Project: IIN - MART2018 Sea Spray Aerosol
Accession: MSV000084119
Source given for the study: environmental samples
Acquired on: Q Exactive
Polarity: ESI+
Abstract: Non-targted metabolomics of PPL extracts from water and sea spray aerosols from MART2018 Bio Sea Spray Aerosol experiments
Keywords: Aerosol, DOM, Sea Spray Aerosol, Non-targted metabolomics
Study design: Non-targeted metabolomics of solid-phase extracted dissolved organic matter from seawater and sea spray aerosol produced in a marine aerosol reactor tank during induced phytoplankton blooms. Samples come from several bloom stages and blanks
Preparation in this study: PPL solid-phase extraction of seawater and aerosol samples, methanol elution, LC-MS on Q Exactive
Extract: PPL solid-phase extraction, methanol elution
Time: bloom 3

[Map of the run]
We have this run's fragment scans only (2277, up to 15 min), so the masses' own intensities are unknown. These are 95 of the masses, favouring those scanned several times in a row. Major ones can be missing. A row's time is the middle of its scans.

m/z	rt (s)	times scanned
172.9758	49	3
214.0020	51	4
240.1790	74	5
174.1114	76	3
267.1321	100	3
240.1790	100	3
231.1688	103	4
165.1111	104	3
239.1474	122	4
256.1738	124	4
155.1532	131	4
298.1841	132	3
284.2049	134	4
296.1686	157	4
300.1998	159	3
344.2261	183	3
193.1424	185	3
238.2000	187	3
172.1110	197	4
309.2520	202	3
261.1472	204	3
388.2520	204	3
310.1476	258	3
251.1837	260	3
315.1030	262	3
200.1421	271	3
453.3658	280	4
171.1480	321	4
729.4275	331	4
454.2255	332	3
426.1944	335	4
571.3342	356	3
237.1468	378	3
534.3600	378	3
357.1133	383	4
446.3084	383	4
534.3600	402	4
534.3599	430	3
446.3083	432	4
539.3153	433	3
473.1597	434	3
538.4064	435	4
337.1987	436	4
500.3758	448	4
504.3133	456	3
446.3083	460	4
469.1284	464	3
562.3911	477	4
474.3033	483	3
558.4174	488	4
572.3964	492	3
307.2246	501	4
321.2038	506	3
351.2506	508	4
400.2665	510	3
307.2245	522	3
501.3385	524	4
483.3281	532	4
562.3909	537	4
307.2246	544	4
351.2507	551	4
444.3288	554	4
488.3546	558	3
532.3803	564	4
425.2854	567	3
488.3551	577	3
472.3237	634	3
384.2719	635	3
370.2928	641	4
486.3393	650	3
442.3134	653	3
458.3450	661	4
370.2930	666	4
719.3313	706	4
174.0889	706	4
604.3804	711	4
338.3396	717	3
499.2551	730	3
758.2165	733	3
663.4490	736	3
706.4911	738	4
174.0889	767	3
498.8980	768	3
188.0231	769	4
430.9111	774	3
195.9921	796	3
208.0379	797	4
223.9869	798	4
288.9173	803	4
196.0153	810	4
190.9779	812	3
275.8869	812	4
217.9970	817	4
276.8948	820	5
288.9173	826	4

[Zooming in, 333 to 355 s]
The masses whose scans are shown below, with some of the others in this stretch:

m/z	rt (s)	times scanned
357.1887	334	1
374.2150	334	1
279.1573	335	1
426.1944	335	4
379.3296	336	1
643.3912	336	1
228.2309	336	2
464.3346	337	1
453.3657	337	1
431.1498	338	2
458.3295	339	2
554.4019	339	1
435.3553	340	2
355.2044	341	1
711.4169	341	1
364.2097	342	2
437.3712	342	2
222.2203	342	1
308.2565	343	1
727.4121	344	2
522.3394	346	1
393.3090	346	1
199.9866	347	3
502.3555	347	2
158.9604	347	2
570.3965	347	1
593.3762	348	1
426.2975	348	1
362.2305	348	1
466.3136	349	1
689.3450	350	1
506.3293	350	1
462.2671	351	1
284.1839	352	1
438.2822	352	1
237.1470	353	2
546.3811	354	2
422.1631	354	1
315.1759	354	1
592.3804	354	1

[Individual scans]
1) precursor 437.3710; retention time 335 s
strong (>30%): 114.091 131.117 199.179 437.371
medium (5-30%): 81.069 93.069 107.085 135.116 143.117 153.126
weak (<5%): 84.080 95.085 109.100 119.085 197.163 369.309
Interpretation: Ion C26H49N2O3+, likely [M+H]+ of C26H48N2O3; structure open. Estimated probability 0.80.
Annotated peaks:
- 81.069 C6H9+
- 84.080 C5H10N+
- 93.069 C7H9+
- 107.085 C8H11+
- 114.091 C6H12NO+
- 131.117 C6H15N2O+
- 135.116 C10H15+
- 143.117 C7H15N2O+
- 153.126 C10H17O+
- 199.179 C11H23N2O+
- 369.309 C21H41N2O3+ (loss of C5H8)
- 437.371 C26H49N2O3+ (precursor)

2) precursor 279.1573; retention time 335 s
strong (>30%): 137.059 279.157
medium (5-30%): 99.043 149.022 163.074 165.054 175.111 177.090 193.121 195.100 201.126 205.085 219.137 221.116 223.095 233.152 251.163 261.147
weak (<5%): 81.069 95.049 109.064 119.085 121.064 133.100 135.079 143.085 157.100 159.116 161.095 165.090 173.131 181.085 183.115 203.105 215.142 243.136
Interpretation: The ion is C16H23O4+. Estimated probability 1.00.
Annotated peaks:
- 81.069 C6H9+
- 99.043 C5H7O2+
- 109.064 C7H9O+
- 119.085 C9H11+
- 133.100 C10H13+
- 135.079 C9H11O+
- 137.059 C8H9O2+
- 143.085 C11H11+
- 149.022 C8H5O3+
- 157.100 C12H13+
- 159.116 C12H15+
- 161.095 C11H13O+
- 163.074 C10H11O2+
- 165.054 C9H9O3+
- 165.090 C10H13O2+
- 173.131 C13H17+
- 175.111 C12H15O+
- 177.090 C11H13O2+
- 181.085 C10H13O3+ (loss of C6H10O)
- 183.115 C14H15+
- 193.121 C12H17O2+ (loss of C4H6O2)
- 195.100 C11H15O3+ (loss of C5H8O)
- 201.126 C14H17O+ (loss of C2H6O3)
- 203.105 C13H15O2+ (loss of C3H8O2)
- 205.085 C12H13O3+ (loss of C4H10O)
- 215.142 C15H19O+ (loss of CH2O2 + H2O)
- 219.137 C14H19O2+ (loss of C2H4O2)
- 221.116 C13H17O3+ (loss of C3H6O)
- 223.095 C12H15O4+ (loss of C4H8)
- 233.152 C15H21O2+ (loss of CH2O2)
- 243.136 C16H19O2+ (loss of 2 H2O)
- 251.163 C15H23O3+ (loss of CO)
- 261.147 C16H21O3+ (loss of H2O)
- 279.157 C16H23O4+ (precursor)

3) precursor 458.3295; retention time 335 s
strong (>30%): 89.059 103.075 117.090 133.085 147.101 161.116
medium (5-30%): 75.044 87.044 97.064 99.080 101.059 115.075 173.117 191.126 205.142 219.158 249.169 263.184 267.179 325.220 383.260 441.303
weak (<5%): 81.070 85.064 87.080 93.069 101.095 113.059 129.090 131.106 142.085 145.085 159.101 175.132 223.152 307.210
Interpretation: Ion C21H48NO9+, likely [M+NH4]+ of C21H44O9; structure open. Estimated probability 0.92. Likely class: Organooxygen compounds.
Annotated peaks:
- 75.044 C3H7O2+
- 87.044 C4H7O2+
- 89.059 C4H9O2+
- 97.064 C6H9O+
- 99.080 C6H11O+
- 101.059 C5H9O2+
- 101.095 C6H13O+
- 103.075 C5H11O2+
- 115.075 C6H11O2+
- 117.090 C6H13O2+
- 133.085 C6H13O3+
- 147.101 C7H15O3+
- 161.116 C8H17O3+
- 173.117 C9H17O3+
- 175.132 C9H19O3+
- 191.126 C9H19O4+
- 205.142 C10H21O4+
- 219.158 C11H23O4+
- 223.152 C10H23O5+
- 249.169 C12H25O5+
- 267.179 C12H27O6+
- 325.220 C15H33O7+
- 383.260 C18H39O8+ (loss of C3H9NO)
- 441.303 C21H45O9+ (loss of NH3)

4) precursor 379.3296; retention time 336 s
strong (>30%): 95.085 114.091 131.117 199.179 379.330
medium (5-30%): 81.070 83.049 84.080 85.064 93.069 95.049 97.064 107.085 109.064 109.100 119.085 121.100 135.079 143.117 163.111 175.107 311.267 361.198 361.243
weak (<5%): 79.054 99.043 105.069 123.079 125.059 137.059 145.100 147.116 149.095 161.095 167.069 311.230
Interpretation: Formula candidates: C23H43N2O2+ 0.76. The first would be C23H42N2O2 as [M+H]+. If C23H43N2O2+: assigned ions: 311.267 C18H35N2O2+, 199.179 C11H23N2O+, 163.111 C11H15O+, 149.095 C10H13O+, 145.100 C11H13+, 143.117 C7H15N2O+, 137.059 C8H9O2+, 135.079 C9H11O+, 131.117 C6H15N2O+, 125.059 C7H9O2+, 123.079 C8H11O+, 121.100 C9H13+, 119.085 C9H11+, 114.091 C6H12NO+, 109.100 C8H13+, 109.064 C7H9O+, 107.085 C8H11+, 105.069 C8H9+, 99.043 C5H7O2+, 97.064 C6H9O+, 95.085 C7H11+, 95.049 C6H7O+, 93.069 C7H9+, 85.064 C5H9O+, 84.080 C5H10N+, 83.049 C5H7O+, 81.070 C6H9+, 79.054 C6H7+. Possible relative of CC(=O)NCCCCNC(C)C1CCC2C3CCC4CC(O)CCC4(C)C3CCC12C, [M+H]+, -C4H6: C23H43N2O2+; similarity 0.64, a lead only.

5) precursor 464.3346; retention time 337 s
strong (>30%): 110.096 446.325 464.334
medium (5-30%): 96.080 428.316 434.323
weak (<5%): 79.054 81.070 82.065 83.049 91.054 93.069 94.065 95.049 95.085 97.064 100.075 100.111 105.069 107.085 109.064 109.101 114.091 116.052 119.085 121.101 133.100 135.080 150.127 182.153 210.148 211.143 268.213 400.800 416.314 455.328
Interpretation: The ion is C27H46NO5+. Estimated probability 0.97.
Annotated peaks:
- 81.070 C6H9+
- 93.069 C7H9+
- 95.085 C7H11+
- 96.080 C6H10N+
- 100.111 C6H14N+
- 107.085 C8H11+
- 109.064 C7H9O+
- 110.096 C7H12N+
- 182.153 C11H20NO+
- 210.148 C12H20NO2+
- 416.314 C26H42NO3+ (loss of CH4O2)
- 434.323 C26H44NO4+ (loss of CH2O)
- 446.325 C27H44NO4+ (loss of H2O)
- 464.334 C27H46NO5+ (precursor)

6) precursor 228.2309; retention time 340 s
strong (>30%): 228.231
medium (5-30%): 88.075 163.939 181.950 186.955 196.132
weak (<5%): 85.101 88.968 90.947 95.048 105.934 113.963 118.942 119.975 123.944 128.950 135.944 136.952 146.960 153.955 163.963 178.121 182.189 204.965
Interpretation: Ion formula probably C14H30NO+.

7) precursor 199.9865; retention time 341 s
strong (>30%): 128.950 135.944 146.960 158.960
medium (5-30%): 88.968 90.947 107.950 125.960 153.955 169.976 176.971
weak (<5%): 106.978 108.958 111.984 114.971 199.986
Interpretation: Likely inorganic or metal-containing ion. Estimated probability 0.80.

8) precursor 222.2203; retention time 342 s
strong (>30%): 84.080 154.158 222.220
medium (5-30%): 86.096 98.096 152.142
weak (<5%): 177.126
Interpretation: The ion is C15H28N+. Estimated probability 1.00.
Annotated peaks:
- 84.080 C5H10N+
- 86.096 C5H12N+
- 98.096 C6H12N+
- 152.142 C10H18N+ (loss of C5H10)
- 154.158 C10H20N+ (loss of C5H8)
- 222.220 C15H28N+ (precursor)
Possible structures (probability):
- 13% CC(C)=CC[N+]1(CC=C(C)C)CCCCC1 as [M]+ (in silico)
- 7% 3-methyl-N,N-bis(3-methylbut-2-enyl)but-2-en-1-amine, CC(C)=CCN(CC=C(C)C)CC=C(C)C as [M+H]+
- 80% none of these

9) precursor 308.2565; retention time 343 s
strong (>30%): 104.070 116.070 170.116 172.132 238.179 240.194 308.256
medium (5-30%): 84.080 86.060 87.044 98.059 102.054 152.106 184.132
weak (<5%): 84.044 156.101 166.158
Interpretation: The ion is C19H34NO2+. Estimated probability 1.00.
Annotated peaks:
- 84.080 C5H10N+
- 86.060 C4H8NO+
- 87.044 C4H7O2+
- 98.059 C5H8NO+
- 102.054 C4H8NO2+
- 104.070 C4H10NO2+
- 116.070 C5H10NO2+
- 152.106 C9H14NO+
- 166.158 C11H20N+
- 170.116 C9H16NO2+
- 172.132 C9H18NO2+
- 184.132 C10H18NO2+
- 238.179 C14H24NO2+ (loss of C5H10)
- 240.194 C14H26NO2+ (loss of C5H8)
- 308.256 C19H34NO2+ (precursor)

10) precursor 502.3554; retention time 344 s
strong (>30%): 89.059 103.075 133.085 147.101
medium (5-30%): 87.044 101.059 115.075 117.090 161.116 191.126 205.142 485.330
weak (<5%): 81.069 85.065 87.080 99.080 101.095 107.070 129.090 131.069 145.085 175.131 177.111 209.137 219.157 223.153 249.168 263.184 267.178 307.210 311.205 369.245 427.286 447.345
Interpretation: Ion C23H52NO10+, likely [M+NH4]+ of C23H48O10; structure open. Estimated probability 0.93.
Annotated peaks:
- 87.044 C4H7O2+
- 89.059 C4H9O2+
- 101.059 C5H9O2+
- 103.075 C5H11O2+
- 115.075 C6H11O2+
- 117.090 C6H13O2+
- 133.085 C6H13O3+
- 145.085 C7H13O3+
- 147.101 C7H15O3+
- 161.116 C8H17O3+
- 191.126 C9H19O4+
- 205.142 C10H21O4+
- 219.157 C11H23O4+
- 249.168 C12H25O5+
- 263.184 C13H27O5+
- 485.330 C23H49O10+ (loss of NH3)
Possible structures for C23H48O10 [M+NH4]+ (probability):
- 20% CCCCOCCOCCOCCOCCOCCOCCOCCOCCOCCOC
- 80% none of these

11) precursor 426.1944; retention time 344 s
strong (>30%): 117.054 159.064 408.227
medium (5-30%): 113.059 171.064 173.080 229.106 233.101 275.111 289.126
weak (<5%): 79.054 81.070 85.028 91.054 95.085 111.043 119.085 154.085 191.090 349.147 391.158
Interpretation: Ion C17H32NO11+, likely [M+NH4]+ of C17H28O11; structure open. A better scan would help confirm this. Estimated probability 0.89.
Annotated peaks:
- 113.059 C6H9O2+
- 117.054 C5H9O3+
- 159.064 C7H11O4+
- 171.064 C8H11O4+
- 173.080 C8H13O4+
- 229.106 C11H17O5+
- 233.101 C10H17O6+
- 275.111 C12H19O7+
- 289.126 C13H21O7+

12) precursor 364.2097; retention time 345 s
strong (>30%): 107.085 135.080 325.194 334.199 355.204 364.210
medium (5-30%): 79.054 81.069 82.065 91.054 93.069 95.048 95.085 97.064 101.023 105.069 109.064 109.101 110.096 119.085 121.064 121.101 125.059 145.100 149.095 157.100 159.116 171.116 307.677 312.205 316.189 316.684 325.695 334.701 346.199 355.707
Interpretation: Ion formula probably C20H30NO5+. The call may need more than this one scan. Estimated probability 0.52.
Annotated peaks:
- 79.054 C6H7+
- 81.069 C6H9+
- 82.065 C5H8N+
- 91.054 C7H7+
- 93.069 C7H9+
- 95.048 C6H7O+
- 95.085 C7H11+
- 97.064 C6H9O+
- 101.023 C4H5O3+
- 105.069 C8H9+
- 107.085 C8H11+
- 109.064 C7H9O+
- 109.101 C8H13+
- 110.096 C7H12N+
- 119.085 C9H11+
- 121.064 C8H9O+
- 121.101 C9H13+
- 125.059 C7H9O2+
- 135.080 C9H11O+
- 145.100 C11H13+
- 149.095 C10H13O+
- 157.100 C12H13+
- 159.116 C12H15+
- 171.116 C13H15+
- 316.189 C19H26NO3+ (loss of CH4O2)
- 334.199 C19H28NO4+ (loss of CH2O)
- 346.199 C20H28NO4+ (loss of H2O)
- 364.210 C20H30NO5+ (precursor)

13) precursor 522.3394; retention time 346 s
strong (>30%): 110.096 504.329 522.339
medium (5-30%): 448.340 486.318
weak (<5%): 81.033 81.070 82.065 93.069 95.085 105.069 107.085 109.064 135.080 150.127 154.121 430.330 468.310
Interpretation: The ion is C29H48NO7+. Estimated probability 1.00.
Annotated peaks:
- 81.070 C6H9+
- 93.069 C7H9+
- 110.096 C7H12N+
- 430.330 C27H44NO3+ (loss of C2H4O4)
- 448.340 C27H46NO4+ (loss of C2H2O3)
- 486.318 C29H44NO5+ (loss of 2 H2O)
- 504.329 C29H46NO6+ (loss of H2O)
- 522.339 C29H48NO7+ (precursor)

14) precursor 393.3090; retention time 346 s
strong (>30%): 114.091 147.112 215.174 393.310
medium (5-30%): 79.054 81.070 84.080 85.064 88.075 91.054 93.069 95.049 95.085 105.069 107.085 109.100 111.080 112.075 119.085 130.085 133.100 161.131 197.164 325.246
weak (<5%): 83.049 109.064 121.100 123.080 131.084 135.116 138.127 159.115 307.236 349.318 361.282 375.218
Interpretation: Ion C23H41N2O3+, likely [M+H]+ of C23H40N2O3; structure open. Estimated probability 0.90.
Annotated peaks:
- 79.054 C6H7+
- 81.070 C6H9+
- 84.080 C5H10N+
- 85.064 C5H9O+
- 88.075 C4H10NO+
- 91.054 C7H7+
- 93.069 C7H9+
- 95.049 C6H7O+
- 95.085 C7H11+
- 105.069 C8H9+
- 107.085 C8H11+
- 109.064 C7H9O+
- 109.100 C8H13+
- 111.080 C7H11O+
- 112.075 C6H10NO+
- 114.091 C6H12NO+
- 119.085 C9H11+
- 121.100 C9H13+
- 130.085 C6H12NO2+
- 133.100 C10H13+
- 147.112 C6H15N2O2+
- 161.131 C12H17+
- 197.164 C11H21N2O+
- 215.174 C11H23N2O2+
- 325.246 C18H33N2O3+ (loss of C5H8)
- 349.318 C22H41N2O+ (loss of CO2)
- 361.282 C22H37N2O2+ (loss of CH4O)
- 393.310 C23H41N2O3+ (precursor)

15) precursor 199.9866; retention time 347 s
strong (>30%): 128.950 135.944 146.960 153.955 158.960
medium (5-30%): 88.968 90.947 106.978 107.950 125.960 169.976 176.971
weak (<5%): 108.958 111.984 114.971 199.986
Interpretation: Likely inorganic or metal-containing ion. Estimated probability 0.80.

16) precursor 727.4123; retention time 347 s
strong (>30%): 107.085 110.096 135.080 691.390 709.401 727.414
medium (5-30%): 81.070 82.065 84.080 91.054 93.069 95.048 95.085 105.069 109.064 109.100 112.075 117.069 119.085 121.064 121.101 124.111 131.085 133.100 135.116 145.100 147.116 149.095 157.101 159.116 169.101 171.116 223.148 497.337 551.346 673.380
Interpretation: Precursor loses H2O to 709.401, 2 H2O to 691.390, 3 H2O to 673.380. Formula candidates: C40H59N2O10+ 0.61. The first would be C40H58N2O10 as [M+H]+. If C40H59N2O10+: fragments: 709.401 C40H57N2O9+, 691.390 C40H55N2O8+, 673.380 C40H53N2O7+, 551.346 C33H47N2O5+, 497.337 C35H45O2+, 171.116 C13H15+, 169.101 C13H13+, 159.116 C12H15+, 157.101 C12H13+, 149.095 C10H13O+, 147.116 C11H15+, 145.100 C11H13+, 135.116 C10H15+, 135.080 C9H11O+, 133.100 C10H13+, 131.085 C10H11+, 124.111 C8H14N+, 121.101 C9H13+, 121.064 C8H9O+, 119.085 C9H11+, 117.069 C9H9+, 112.075 C6H10NO+, 110.096 C7H12N+, 109.100 C8H13+, 109.064 C7H9O+, 107.085 C8H11+, 105.069 C8H9+, 95.085 C7H11+, 95.048 C6H7O+, 93.069 C7H9+, 91.054 C7H7+, 84.080 C5H10N+, 82.065 C5H8N+, 81.070 C6H9+.

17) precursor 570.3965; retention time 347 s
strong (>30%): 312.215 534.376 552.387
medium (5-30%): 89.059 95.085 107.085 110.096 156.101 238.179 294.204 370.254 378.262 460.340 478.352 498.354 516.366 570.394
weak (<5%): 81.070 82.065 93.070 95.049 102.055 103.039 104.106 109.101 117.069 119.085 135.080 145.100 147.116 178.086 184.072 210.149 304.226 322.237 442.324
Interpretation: Ion C31H56NO8+, likely [M+H]+ of C31H55NO8; structure open. Estimated probability 0.92.
Annotated peaks:
- 95.085 C7H11+
- 107.085 C8H11+
- 110.096 C7H12N+
- 119.085 C9H11+
- 156.101 C8H14NO2+
- 238.179 C14H24NO2+
- 294.204 C17H28NO3+
- 312.215 C17H30NO4+
- 378.262 C22H36NO4+
- 460.340 C28H46NO4+
- 498.354 C31H48NO4+
- 516.366 C31H50NO5+ (loss of 3 H2O)
- 534.376 C31H52NO6+ (loss of 2 H2O)
- 552.387 C31H54NO7+ (loss of H2O)
- 570.394 C31H56NO8+ (precursor)

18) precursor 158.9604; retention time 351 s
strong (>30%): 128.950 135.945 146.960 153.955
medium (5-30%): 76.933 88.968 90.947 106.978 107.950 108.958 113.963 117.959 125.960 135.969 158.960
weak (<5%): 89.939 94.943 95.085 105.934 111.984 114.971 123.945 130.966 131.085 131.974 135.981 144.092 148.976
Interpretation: Likely inorganic or metal-containing ion. Estimated probability 0.80.

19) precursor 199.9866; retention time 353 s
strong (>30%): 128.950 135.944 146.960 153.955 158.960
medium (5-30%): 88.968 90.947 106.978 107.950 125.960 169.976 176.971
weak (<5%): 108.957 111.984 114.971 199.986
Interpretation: Likely inorganic or metal-containing ion. Estimated probability 0.80.

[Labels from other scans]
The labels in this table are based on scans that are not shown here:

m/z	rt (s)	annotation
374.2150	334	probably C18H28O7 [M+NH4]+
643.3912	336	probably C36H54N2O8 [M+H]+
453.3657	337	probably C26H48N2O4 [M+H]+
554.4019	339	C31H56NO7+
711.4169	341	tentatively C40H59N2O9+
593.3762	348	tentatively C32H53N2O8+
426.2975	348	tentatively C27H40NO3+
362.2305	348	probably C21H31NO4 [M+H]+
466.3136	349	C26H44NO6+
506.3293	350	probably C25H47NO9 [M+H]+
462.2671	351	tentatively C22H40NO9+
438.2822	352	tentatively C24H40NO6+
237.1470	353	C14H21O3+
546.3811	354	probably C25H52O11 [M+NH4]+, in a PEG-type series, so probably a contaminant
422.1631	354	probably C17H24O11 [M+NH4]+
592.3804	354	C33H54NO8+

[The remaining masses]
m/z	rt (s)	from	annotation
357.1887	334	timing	probably [M+H]+ of the molecule that gives 374.2150 (C18H28O7)
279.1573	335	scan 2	C16H23O4+
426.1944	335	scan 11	probably C17H28O11 [M+NH4]+
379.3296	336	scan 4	unknown
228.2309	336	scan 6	tentatively C14H30NO+
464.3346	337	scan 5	C27H46NO5+
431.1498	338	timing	probably [M+Na]+ of the molecule that gives 426.1944 (C17H28O11)
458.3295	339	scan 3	probably C21H44O9 [M+NH4]+, in a PEG-type series, so probably a contaminant
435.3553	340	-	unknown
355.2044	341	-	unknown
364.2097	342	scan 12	tentatively C20H30NO5+
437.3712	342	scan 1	probably C26H48N2O3 [M+H]+
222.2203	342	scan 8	C15H28N+
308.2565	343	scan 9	C19H34NO2+
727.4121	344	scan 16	unknown
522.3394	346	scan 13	C29H48NO7+
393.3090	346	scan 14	probably C23H40N2O3 [M+H]+
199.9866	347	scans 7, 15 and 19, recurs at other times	probably an inorganic or metal-containing ion (perhaps background, or a peak's tail)
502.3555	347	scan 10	probably C23H48O10 [M+NH4]+, in a PEG-type series, so probably a contaminant
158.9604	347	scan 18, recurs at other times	probably an inorganic or metal-containing ion (perhaps background, or a peak's tail)
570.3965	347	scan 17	probably C31H55NO8 [M+H]+
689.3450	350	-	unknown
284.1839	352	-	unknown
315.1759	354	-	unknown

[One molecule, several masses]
- At 334 s, 2 masses probably come from one molecule, C18H28O7: 374.2150 [M+NH4]+ and 357.1887 [M+H]+.
- At 335 s, 2 masses probably come from one molecule, C17H28O11: 426.1944 [M+NH4]+ and 431.1498 [M+Na]+.